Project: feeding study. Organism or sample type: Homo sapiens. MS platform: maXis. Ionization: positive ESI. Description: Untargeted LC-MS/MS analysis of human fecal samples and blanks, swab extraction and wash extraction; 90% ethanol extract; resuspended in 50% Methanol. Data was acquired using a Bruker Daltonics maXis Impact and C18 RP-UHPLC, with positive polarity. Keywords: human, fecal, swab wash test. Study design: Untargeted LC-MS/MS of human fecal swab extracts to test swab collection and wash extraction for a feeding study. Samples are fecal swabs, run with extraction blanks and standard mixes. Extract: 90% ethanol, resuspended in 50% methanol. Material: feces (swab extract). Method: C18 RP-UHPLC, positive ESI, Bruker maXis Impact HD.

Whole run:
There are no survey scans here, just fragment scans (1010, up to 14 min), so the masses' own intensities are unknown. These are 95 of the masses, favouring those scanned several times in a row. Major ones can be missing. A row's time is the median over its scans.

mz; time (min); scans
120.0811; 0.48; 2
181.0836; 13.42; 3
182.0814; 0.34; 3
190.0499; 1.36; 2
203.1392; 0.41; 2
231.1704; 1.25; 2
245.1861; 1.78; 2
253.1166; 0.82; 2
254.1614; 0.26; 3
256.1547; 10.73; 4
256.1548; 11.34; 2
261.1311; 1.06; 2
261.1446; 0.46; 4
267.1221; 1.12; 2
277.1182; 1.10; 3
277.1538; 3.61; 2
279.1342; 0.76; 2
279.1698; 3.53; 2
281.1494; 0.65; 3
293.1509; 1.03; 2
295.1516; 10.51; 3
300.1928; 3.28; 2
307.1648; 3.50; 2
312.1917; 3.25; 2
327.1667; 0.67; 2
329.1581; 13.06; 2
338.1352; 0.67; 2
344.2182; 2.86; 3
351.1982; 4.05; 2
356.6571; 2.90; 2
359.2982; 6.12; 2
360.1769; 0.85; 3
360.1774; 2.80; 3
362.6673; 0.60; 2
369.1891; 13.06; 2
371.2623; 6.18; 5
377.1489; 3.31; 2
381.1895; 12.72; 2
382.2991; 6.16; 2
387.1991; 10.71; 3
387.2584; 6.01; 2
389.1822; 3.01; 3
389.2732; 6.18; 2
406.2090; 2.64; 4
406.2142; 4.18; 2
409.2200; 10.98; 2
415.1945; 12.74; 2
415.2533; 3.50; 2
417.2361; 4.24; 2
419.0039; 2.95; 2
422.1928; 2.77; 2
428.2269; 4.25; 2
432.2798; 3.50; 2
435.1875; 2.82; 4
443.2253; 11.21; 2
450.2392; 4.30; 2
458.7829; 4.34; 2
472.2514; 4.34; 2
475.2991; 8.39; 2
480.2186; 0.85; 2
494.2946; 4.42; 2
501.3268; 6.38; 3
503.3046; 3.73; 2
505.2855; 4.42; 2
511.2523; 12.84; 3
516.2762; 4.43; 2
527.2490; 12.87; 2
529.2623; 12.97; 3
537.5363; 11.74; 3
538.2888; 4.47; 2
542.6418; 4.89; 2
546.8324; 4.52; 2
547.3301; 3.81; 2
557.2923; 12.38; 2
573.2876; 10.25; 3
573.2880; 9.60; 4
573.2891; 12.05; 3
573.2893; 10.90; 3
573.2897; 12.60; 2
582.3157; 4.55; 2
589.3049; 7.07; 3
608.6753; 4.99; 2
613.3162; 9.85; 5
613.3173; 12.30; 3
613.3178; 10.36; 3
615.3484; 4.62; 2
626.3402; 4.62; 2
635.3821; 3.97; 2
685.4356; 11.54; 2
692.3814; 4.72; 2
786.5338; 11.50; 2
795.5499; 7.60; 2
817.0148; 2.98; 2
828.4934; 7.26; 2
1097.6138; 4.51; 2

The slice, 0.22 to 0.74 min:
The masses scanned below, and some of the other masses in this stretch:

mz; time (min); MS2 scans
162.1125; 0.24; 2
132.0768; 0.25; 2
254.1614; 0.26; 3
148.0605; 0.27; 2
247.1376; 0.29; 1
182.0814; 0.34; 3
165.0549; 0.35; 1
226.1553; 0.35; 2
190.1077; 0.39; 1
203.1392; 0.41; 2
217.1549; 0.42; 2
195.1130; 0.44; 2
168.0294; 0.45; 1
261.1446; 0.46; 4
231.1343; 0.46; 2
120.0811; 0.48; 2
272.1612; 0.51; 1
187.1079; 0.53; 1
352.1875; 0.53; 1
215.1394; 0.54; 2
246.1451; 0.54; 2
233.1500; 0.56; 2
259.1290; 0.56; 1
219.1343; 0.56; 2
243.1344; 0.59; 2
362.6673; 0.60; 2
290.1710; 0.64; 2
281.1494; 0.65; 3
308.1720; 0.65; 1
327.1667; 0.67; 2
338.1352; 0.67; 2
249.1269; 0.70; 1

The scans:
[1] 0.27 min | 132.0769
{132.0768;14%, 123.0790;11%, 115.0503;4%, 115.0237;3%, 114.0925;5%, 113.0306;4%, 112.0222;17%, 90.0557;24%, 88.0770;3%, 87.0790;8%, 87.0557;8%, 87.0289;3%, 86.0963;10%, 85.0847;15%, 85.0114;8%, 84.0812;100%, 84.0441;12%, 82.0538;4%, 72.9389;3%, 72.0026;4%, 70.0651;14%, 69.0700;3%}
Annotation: Ion formula probably C4H10N3O2+. Some main peaks are unassigned, so the spectrum may be mixed.

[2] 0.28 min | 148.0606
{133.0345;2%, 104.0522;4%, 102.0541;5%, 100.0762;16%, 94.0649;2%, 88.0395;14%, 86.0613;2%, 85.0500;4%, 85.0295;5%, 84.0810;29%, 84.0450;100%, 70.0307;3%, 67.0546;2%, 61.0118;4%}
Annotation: [M+H]+ of C5H9NO4: glutamic acid, NC(CCC(=O)O)C(=O)O. (p = 0.95).
Candidates for C5H9NO4 [M+H]+, with the chance of each:
glutamic acid, NC(CCC(=O)O)C(=O)O: 95%
other: 5%
Assigned peaks:
84.0450 C4H6NO+
85.0295 C4H5O2+
88.0395 C3H6NO2+
102.0541 C4H8NO2+

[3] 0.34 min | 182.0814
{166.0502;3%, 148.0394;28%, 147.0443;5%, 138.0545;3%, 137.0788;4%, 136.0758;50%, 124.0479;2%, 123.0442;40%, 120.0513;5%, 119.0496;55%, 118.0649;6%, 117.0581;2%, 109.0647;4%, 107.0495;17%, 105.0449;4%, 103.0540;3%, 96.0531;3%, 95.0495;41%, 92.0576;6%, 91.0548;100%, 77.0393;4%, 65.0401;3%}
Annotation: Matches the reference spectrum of Tyrosine. Formula C9H11NO3, ion [M+H]+, structure NC(Cc1ccc(O)cc1)C(=O)O.
Assigned peaks:
77.0393 C6H5+ phenyl
91.0548 C7H7+ benzyl/tropylium
95.0495 C6H7O+
103.0540 C8H7+
107.0495 C7H7O+ hydroxybenzyl
109.0647 C7H9O+
118.0649 C8H8N+
119.0496 C8H7O+
123.0442 C7H7O2+
136.0758 C8H10NO+ tyrosine immonium
147.0443 C9H7O2+

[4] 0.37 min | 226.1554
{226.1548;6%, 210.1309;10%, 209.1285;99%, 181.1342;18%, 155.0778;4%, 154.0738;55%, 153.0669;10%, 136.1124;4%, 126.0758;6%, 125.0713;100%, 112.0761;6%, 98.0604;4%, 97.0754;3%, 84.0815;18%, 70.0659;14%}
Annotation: C11H20N3O2+; most likely C11H19N3O2 as [M+H]+. No structure assigned. (p = 0.82).
Assigned peaks:
70.0659 C4H8N+
84.0815 C5H10N+
112.0761 C6H10NO+
125.0713 C6H9N2O+
153.0669 C7H9N2O2+
154.0738 C7H10N2O2+•
181.1342 C10H17N2O+
209.1285 C11H17N2O2+
226.1548 precursor

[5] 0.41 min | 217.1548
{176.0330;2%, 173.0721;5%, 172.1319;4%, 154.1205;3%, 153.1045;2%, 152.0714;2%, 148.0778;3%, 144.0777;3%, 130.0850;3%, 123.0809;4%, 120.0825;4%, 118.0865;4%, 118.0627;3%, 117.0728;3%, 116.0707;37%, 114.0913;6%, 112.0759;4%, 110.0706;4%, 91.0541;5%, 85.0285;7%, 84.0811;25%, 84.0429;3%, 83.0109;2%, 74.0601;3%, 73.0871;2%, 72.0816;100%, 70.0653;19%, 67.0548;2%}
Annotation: C10H21N2O3+; most likely C10H20N2O3 as [M+H]+. No structure assigned. (p = 0.93).
Candidates for C10H20N2O3 [M+H]+, with the chance of each:
Valylvaline, CC(C)C(N)C(=O)NC(C(=O)O)C(C)C: 16%
other: 84%
Assigned peaks:
70.0653 C4H8N+
72.0816 C4H10N+
84.0811 C5H10N+
85.0285 C4H5O2+
91.0541 C7H7+
114.0913 C6H12NO+
116.0707 C5H10NO2+
118.0865 C5H12NO2+

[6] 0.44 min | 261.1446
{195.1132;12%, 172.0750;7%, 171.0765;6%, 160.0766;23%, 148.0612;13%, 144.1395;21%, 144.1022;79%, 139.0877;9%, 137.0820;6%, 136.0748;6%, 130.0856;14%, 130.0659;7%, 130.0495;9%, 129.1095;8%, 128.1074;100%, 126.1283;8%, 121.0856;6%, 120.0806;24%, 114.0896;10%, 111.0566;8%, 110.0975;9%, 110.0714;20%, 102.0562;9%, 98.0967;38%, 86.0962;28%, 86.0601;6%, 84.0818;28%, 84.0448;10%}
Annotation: C11H21N2O5+; most likely C11H20N2O5 as [M+H]+. No structure assigned. (p = 0.95).
Assigned peaks:
84.0448 C4H6NO+
84.0818 C5H10N+
86.0601 C4H8NO+
86.0962 C5H12N+
98.0967 C6H12N+
102.0562 C4H8NO2+
110.0975 C7H12N+
111.0566 C5H7N2O+
120.0806 C8H10N+
126.1283 C8H16N+
128.1074 C7H14NO+
130.0495 C5H8NO3+
130.0659 C9H8N+
130.0856 C6H12NO2+
137.0820 C5H13O4+
139.0877 C7H11N2O+
144.1022 C7H14NO2+
144.1395 C8H18NO+
148.0612 C5H10NO4+
160.0766 C10H10NO+
171.0765 C7H11N2O3+
172.0750 C11H10NO+
195.1132 C10H15N2O2+

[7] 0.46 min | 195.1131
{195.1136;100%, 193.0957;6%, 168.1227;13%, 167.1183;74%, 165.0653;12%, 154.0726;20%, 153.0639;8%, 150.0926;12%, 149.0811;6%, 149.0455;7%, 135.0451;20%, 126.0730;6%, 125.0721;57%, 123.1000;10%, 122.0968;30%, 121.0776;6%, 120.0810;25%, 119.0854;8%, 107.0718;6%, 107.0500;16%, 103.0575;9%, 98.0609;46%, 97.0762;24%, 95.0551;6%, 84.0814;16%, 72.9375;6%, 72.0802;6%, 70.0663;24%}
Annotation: The ion is C10H15N2O2+. (p = 1.00).
Assigned peaks:
70.0663 C4H8N+
72.0802 C4H10N+
84.0814 C5H10N+
97.0762 C5H9N2+
98.0609 C5H8NO+
107.0500 C7H7O+
119.0854 C9H11+
120.0810 C8H10N+
122.0968 C8H12N+
125.0721 C6H9N2O+
135.0451 C8H7O2+
150.0926 C9H12NO+
165.0653 C8H9N2O2+
167.1183 C9H15N2O+
195.1136 precursor

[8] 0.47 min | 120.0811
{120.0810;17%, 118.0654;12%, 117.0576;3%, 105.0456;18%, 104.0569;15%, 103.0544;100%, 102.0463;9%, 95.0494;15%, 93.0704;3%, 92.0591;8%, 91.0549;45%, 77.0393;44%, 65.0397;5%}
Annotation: The ion is C8H10N+. (p = 1.00).
Assigned peaks:
65.0397 C5H5+
77.0393 C6H5+
91.0549 C7H7+
103.0544 C8H7+
120.0810 precursor

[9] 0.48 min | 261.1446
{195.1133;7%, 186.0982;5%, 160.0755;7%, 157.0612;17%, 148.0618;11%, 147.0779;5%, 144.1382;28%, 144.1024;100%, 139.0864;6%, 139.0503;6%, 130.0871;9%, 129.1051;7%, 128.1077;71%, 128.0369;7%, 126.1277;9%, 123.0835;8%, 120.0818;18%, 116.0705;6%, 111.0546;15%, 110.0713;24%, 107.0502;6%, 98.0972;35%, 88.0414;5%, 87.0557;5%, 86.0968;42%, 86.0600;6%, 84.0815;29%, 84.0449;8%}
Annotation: C11H21N2O5+; most likely C11H20N2O5 as [M+H]+. No structure assigned. (p = 0.96).
Assigned peaks:
84.0449 C4H6NO+
84.0815 C5H10N+
86.0600 C4H8NO+
86.0968 C5H12N+
87.0557 C3H7N2O+
98.0972 C6H12N+
107.0502 C7H7O+
111.0546 C5H7N2O+
116.0705 C5H10NO2+
120.0818 C8H10N+
126.1277 C8H16N+
128.1077 C7H14NO+
130.0871 C6H12NO2+
139.0503 C6H7N2O2+
139.0864 C7H11N2O+
144.1024 C7H14NO2+
144.1382 C8H18NO+
147.0779 C5H11N2O3+
148.0618 C5H10NO4+
157.0612 C6H9N2O3+
160.0755 C10H10NO+
195.1133 C10H15N2O2+

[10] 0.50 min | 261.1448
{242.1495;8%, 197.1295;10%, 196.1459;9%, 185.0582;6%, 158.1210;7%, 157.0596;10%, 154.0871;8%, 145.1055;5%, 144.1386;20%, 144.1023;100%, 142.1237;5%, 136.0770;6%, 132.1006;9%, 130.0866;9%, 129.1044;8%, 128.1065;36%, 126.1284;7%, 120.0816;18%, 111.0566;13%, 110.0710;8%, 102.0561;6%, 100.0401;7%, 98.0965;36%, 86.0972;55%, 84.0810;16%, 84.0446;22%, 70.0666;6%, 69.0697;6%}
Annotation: C11H21N2O5+; most likely C11H20N2O5 as [M+H]+. No structure assigned. (p = 0.95). Likely class: Carboxylic acids and derivatives.
Assigned peaks:
69.0697 C5H9+
70.0666 C4H8N+
84.0446 C4H6NO+
84.0810 C5H10N+
86.0972 C5H12N+
98.0965 C6H12N+
100.0401 C4H6NO2+
102.0561 C4H8NO2+
111.0566 C5H7N2O+
120.0816 C8H10N+
126.1284 C8H16N+
128.1065 C7H14NO+
130.0866 C6H12NO2+
136.0770 C8H10NO+
142.1237 C8H16NO+
144.1023 C7H14NO2+
144.1386 C8H18NO+
154.0871 C8H12NO2+
197.1295 C10H17N2O2+

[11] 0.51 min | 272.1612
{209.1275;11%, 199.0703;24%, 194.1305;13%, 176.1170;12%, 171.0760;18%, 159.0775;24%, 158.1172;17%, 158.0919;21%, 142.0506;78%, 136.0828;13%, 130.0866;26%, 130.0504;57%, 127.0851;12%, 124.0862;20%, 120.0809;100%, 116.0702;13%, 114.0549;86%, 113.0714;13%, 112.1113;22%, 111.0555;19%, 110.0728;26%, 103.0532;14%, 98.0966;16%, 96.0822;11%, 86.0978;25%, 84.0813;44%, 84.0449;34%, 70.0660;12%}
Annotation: Fragments with one fitting formula: 142.0506 C6H8NO3+, 130.0504 C5H8NO3+, 120.0809 C8H10N+, 116.0702 C5H10NO2+, 114.0549 C5H8NO2+, 113.0714 C5H9N2O+, 112.1113 C7H14N+, 111.0555 C5H7N2O+, 98.0966 C6H12N+, 96.0822 C6H10N+, 86.0978 C5H12N+, 84.0813 C5H10N+, 84.0449 C4H6NO+, 70.0660 C4H8N+.

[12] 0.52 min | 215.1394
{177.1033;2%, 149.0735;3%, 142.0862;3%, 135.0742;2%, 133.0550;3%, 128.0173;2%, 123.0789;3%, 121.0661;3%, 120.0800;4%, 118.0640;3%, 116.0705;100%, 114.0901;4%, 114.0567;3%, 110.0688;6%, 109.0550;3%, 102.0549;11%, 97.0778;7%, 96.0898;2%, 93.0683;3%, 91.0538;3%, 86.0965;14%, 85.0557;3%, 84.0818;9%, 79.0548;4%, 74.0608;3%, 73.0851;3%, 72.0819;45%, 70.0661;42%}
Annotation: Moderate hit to Valylproline, CC(C)C(N)C(=O)N1CCCC1C(=O)O; C10H18N2O3 as [M+H]+. The formula is firmer than the structure.
Assigned peaks:
70.0661 C4H8N+
72.0819 C4H10N+
74.0608 C3H8NO+
84.0818 C5H10N+
86.0965 C5H12N+
116.0705 C5H10NO2+

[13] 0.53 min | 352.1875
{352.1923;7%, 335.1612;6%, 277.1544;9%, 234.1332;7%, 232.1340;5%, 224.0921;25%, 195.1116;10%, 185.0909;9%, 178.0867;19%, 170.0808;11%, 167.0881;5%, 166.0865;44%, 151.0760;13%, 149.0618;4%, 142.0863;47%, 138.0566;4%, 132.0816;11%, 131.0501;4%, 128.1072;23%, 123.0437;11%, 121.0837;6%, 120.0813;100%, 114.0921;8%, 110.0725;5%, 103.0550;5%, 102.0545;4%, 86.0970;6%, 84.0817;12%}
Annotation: Ion formula probably C17H26N3O5+. (p = 0.64).
Assigned peaks:
84.0817 C5H10N+
86.0970 C5H12N+
102.0545 C4H8NO2+
103.0550 C8H7+
110.0725 C5H8N3+
114.0921 C6H12NO+
120.0813 C8H10N+
123.0437 C7H7O2+
128.1072 C7H14NO+
131.0501 C9H7O+
132.0816 C9H10N+
138.0566 C7H8NO2+
142.0863 C7H12NO2+
151.0760 C9H11O2+
166.0865 C9H12NO2+
170.0808 C8H12NO3+
178.0867 C10H12NO2+
224.0921 C11H14NO4+
232.1340 C14H18NO2+
234.1332 C10H20NO5+
277.1544 C15H21N2O3+
335.1612 C17H23N2O5+

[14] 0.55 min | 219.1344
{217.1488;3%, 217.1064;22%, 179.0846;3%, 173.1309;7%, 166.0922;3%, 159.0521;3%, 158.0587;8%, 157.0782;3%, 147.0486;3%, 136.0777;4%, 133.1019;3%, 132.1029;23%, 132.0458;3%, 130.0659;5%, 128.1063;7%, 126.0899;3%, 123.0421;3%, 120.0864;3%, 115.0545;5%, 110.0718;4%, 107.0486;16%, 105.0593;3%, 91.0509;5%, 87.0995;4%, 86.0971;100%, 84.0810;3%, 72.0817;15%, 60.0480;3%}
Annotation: C9H19N2O4+; most likely C9H18N2O4 as [M+H]+. No structure assigned. (p = 0.94).
Assigned peaks:
72.0817 C4H10N+
86.0971 C5H12N+
91.0509 C2H7N2O2+
107.0486 C7H7O+
128.1063 C7H14NO+
130.0659 C9H8N+
132.1029 C6H14NO2+

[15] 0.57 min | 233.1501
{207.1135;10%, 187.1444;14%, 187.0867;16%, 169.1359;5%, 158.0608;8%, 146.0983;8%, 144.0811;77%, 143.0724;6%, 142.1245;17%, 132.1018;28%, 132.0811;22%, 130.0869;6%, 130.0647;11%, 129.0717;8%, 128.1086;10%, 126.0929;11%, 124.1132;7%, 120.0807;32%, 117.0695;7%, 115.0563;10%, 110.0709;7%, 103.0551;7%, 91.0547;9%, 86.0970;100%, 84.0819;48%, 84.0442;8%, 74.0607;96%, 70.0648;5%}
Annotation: C10H21N2O4+; most likely C10H20N2O4 as [M+H]+. No structure assigned. (p = 0.93).
Candidates for C10H20N2O4 [M+H]+, with the chance of each:
Thr-Ile, CCC(C)C(NC(=O)C(N)C(C)O)C(=O)O: 17%
Threonylleucine, CC(C)CC(NC(=O)C(N)C(C)O)C(=O)O: 6%
other: 77%
Assigned peaks:
70.0648 C4H8N+
74.0607 C3H8NO+
84.0442 C4H6NO+
84.0819 C5H10N+
86.0970 C5H12N+
91.0547 C7H7+
103.0551 C8H7+
117.0695 C9H9+
120.0807 C8H10N+
124.1132 C8H14N+
126.0929 C7H12NO+
128.1086 C7H14NO+
130.0647 C9H8N+
130.0869 C6H12NO2+
132.0811 C9H10N+
132.1018 C6H14NO2+
144.0811 C10H10N+
187.1444 C9H19N2O2+

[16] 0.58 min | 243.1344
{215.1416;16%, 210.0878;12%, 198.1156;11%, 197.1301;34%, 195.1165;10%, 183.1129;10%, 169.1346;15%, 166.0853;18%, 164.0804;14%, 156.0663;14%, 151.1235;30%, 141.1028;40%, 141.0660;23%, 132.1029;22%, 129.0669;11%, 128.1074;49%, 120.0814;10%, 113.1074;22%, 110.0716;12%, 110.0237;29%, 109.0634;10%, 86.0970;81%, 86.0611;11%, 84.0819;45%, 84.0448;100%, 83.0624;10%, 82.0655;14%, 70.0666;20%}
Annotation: C11H19N2O4+; most likely C11H18N2O4 as [M+H]+. No structure assigned. (p = 0.76).
Assigned peaks:
82.0655 C5H8N+
84.0448 C4H6NO+
84.0819 C5H10N+
86.0611 C4H8NO+
86.0970 C5H12N+
110.0237 C5H4NO2+
113.1074 C6H13N2+
120.0814 C8H10N+
128.1074 C7H14NO+
129.0669 C5H9N2O2+
132.1029 C6H14NO2+
141.0660 C6H9N2O2+
141.1028 C7H13N2O+
151.1235 C9H15N2+
156.0663 C7H10NO3+
169.1346 C9H17N2O+
183.1129 C9H15N2O2+
197.1301 C10H17N2O2+
210.0878 C11H14O4+•

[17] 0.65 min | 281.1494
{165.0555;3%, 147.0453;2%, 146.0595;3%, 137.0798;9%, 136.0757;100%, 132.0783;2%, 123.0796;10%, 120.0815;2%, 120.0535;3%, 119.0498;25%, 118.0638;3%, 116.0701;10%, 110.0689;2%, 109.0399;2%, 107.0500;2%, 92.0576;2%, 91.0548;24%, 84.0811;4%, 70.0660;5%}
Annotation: Formula C14H20N2O4, ion [M+H]+. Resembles Tyrosyl-Valine (CC(C)C(NC(=O)C(N)Cc1ccc(O)cc1)C(=O)O) but not peak for peak; possibly an isomer.
Assigned peaks:
70.0660 C4H8N+
91.0548 C7H7+
116.0701 C5H10NO2+
119.0498 C8H7O+
123.0796 C8H11O+
136.0757 C8H10NO+
165.0555 C9H9O3+

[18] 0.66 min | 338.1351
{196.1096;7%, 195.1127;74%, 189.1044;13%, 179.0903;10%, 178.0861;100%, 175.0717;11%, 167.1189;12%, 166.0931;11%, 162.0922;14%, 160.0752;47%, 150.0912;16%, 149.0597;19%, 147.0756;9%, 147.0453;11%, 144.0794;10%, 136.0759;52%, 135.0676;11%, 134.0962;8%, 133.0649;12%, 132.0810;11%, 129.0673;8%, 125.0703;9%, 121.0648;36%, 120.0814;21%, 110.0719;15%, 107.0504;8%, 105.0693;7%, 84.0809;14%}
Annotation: Ion formula probably C15H20N3O6+. (p = 0.53).
Assigned peaks:
84.0809 C5H10N+
105.0693 C8H9+
107.0504 C7H7O+
110.0719 C5H8N3+
120.0814 C8H10N+
121.0648 C8H9O+
125.0703 C6H9N2O+
129.0673 C5H9N2O2+
132.0810 C9H10N+
133.0649 C9H9O+
134.0962 C9H12N+
135.0676 C8H9NO+•
136.0759 C8H10NO+
147.0453 C9H7O2+
149.0597 C9H9O2+
150.0912 C9H12NO+
160.0752 C10H10NO+
162.0922 C10H12NO+
167.1189 C9H15N2O+
175.0717 C6H11N2O4+
178.0861 C10H12NO2+
195.1127 C10H15N2O2+
196.1096 C9H14N3O2+

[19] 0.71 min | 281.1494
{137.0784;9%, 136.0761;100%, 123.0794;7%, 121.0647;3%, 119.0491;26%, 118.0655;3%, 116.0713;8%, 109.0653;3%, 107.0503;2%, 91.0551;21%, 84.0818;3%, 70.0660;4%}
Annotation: C14H20N2O4, [M+H]+: Tyrosyl-Valine or an isomer (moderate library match). OC(=O)C(NC(=O)C(N)Cc1ccc(O)cc1)C(C)C.
Assigned peaks:
70.0660 C4H8N+
91.0551 C7H7+
116.0713 C5H10NO2+
119.0491 C8H7O+
121.0647 C8H9O+
136.0761 C8H10NO+

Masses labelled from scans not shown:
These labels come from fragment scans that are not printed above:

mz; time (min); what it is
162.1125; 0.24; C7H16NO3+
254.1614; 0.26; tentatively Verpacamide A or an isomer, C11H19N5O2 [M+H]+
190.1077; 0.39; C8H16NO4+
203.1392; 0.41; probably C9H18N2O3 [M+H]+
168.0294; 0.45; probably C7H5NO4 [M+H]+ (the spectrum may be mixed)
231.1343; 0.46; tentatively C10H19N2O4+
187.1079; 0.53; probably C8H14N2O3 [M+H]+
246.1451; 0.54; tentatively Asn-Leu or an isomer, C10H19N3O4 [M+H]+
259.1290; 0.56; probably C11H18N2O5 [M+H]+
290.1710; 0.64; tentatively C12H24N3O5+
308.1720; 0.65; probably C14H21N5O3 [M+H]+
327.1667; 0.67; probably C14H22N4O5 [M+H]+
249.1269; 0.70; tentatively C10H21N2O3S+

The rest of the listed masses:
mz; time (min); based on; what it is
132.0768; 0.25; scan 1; tentatively C4H10N3O2+ (the spectrum may be mixed)
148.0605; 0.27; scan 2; glutamic acid, C5H9NO4 [M+H]+
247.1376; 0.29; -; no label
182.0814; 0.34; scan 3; putatively Tyrosine, C9H11NO3 [M+H]+
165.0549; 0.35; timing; probably [M+H-NH3]+ of the molecule that gives 182.0814 (putatively Tyrosine)
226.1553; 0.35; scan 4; probably C11H19N3O2 [M+H]+
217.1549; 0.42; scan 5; probably C10H20N2O3 [M+H]+
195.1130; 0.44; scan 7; C10H15N2O2+
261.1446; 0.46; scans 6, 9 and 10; probably C11H20N2O5 [M+H]+
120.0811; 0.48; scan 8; C8H10N+
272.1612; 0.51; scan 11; no label
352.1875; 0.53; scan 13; tentatively C17H26N3O5+
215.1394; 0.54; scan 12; tentatively Valylproline or an isomer, C10H18N2O3 [M+H]+
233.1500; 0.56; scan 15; probably C10H20N2O4 [M+H]+
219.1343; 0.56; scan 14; probably C9H18N2O4 [M+H]+
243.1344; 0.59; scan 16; probably C11H18N2O4 [M+H]+
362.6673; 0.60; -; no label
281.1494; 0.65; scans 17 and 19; tentatively Tyrosyl-Valine or an isomer, C14H20N2O4 [M+H]+
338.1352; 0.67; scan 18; tentatively C15H20N3O6+

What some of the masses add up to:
- At 0.34 min, 2 masses probably come from one molecule, putatively Tyrosine (C9H11NO3): 182.0814 [M+H]+ and 165.0549 [M+H-NH3]+.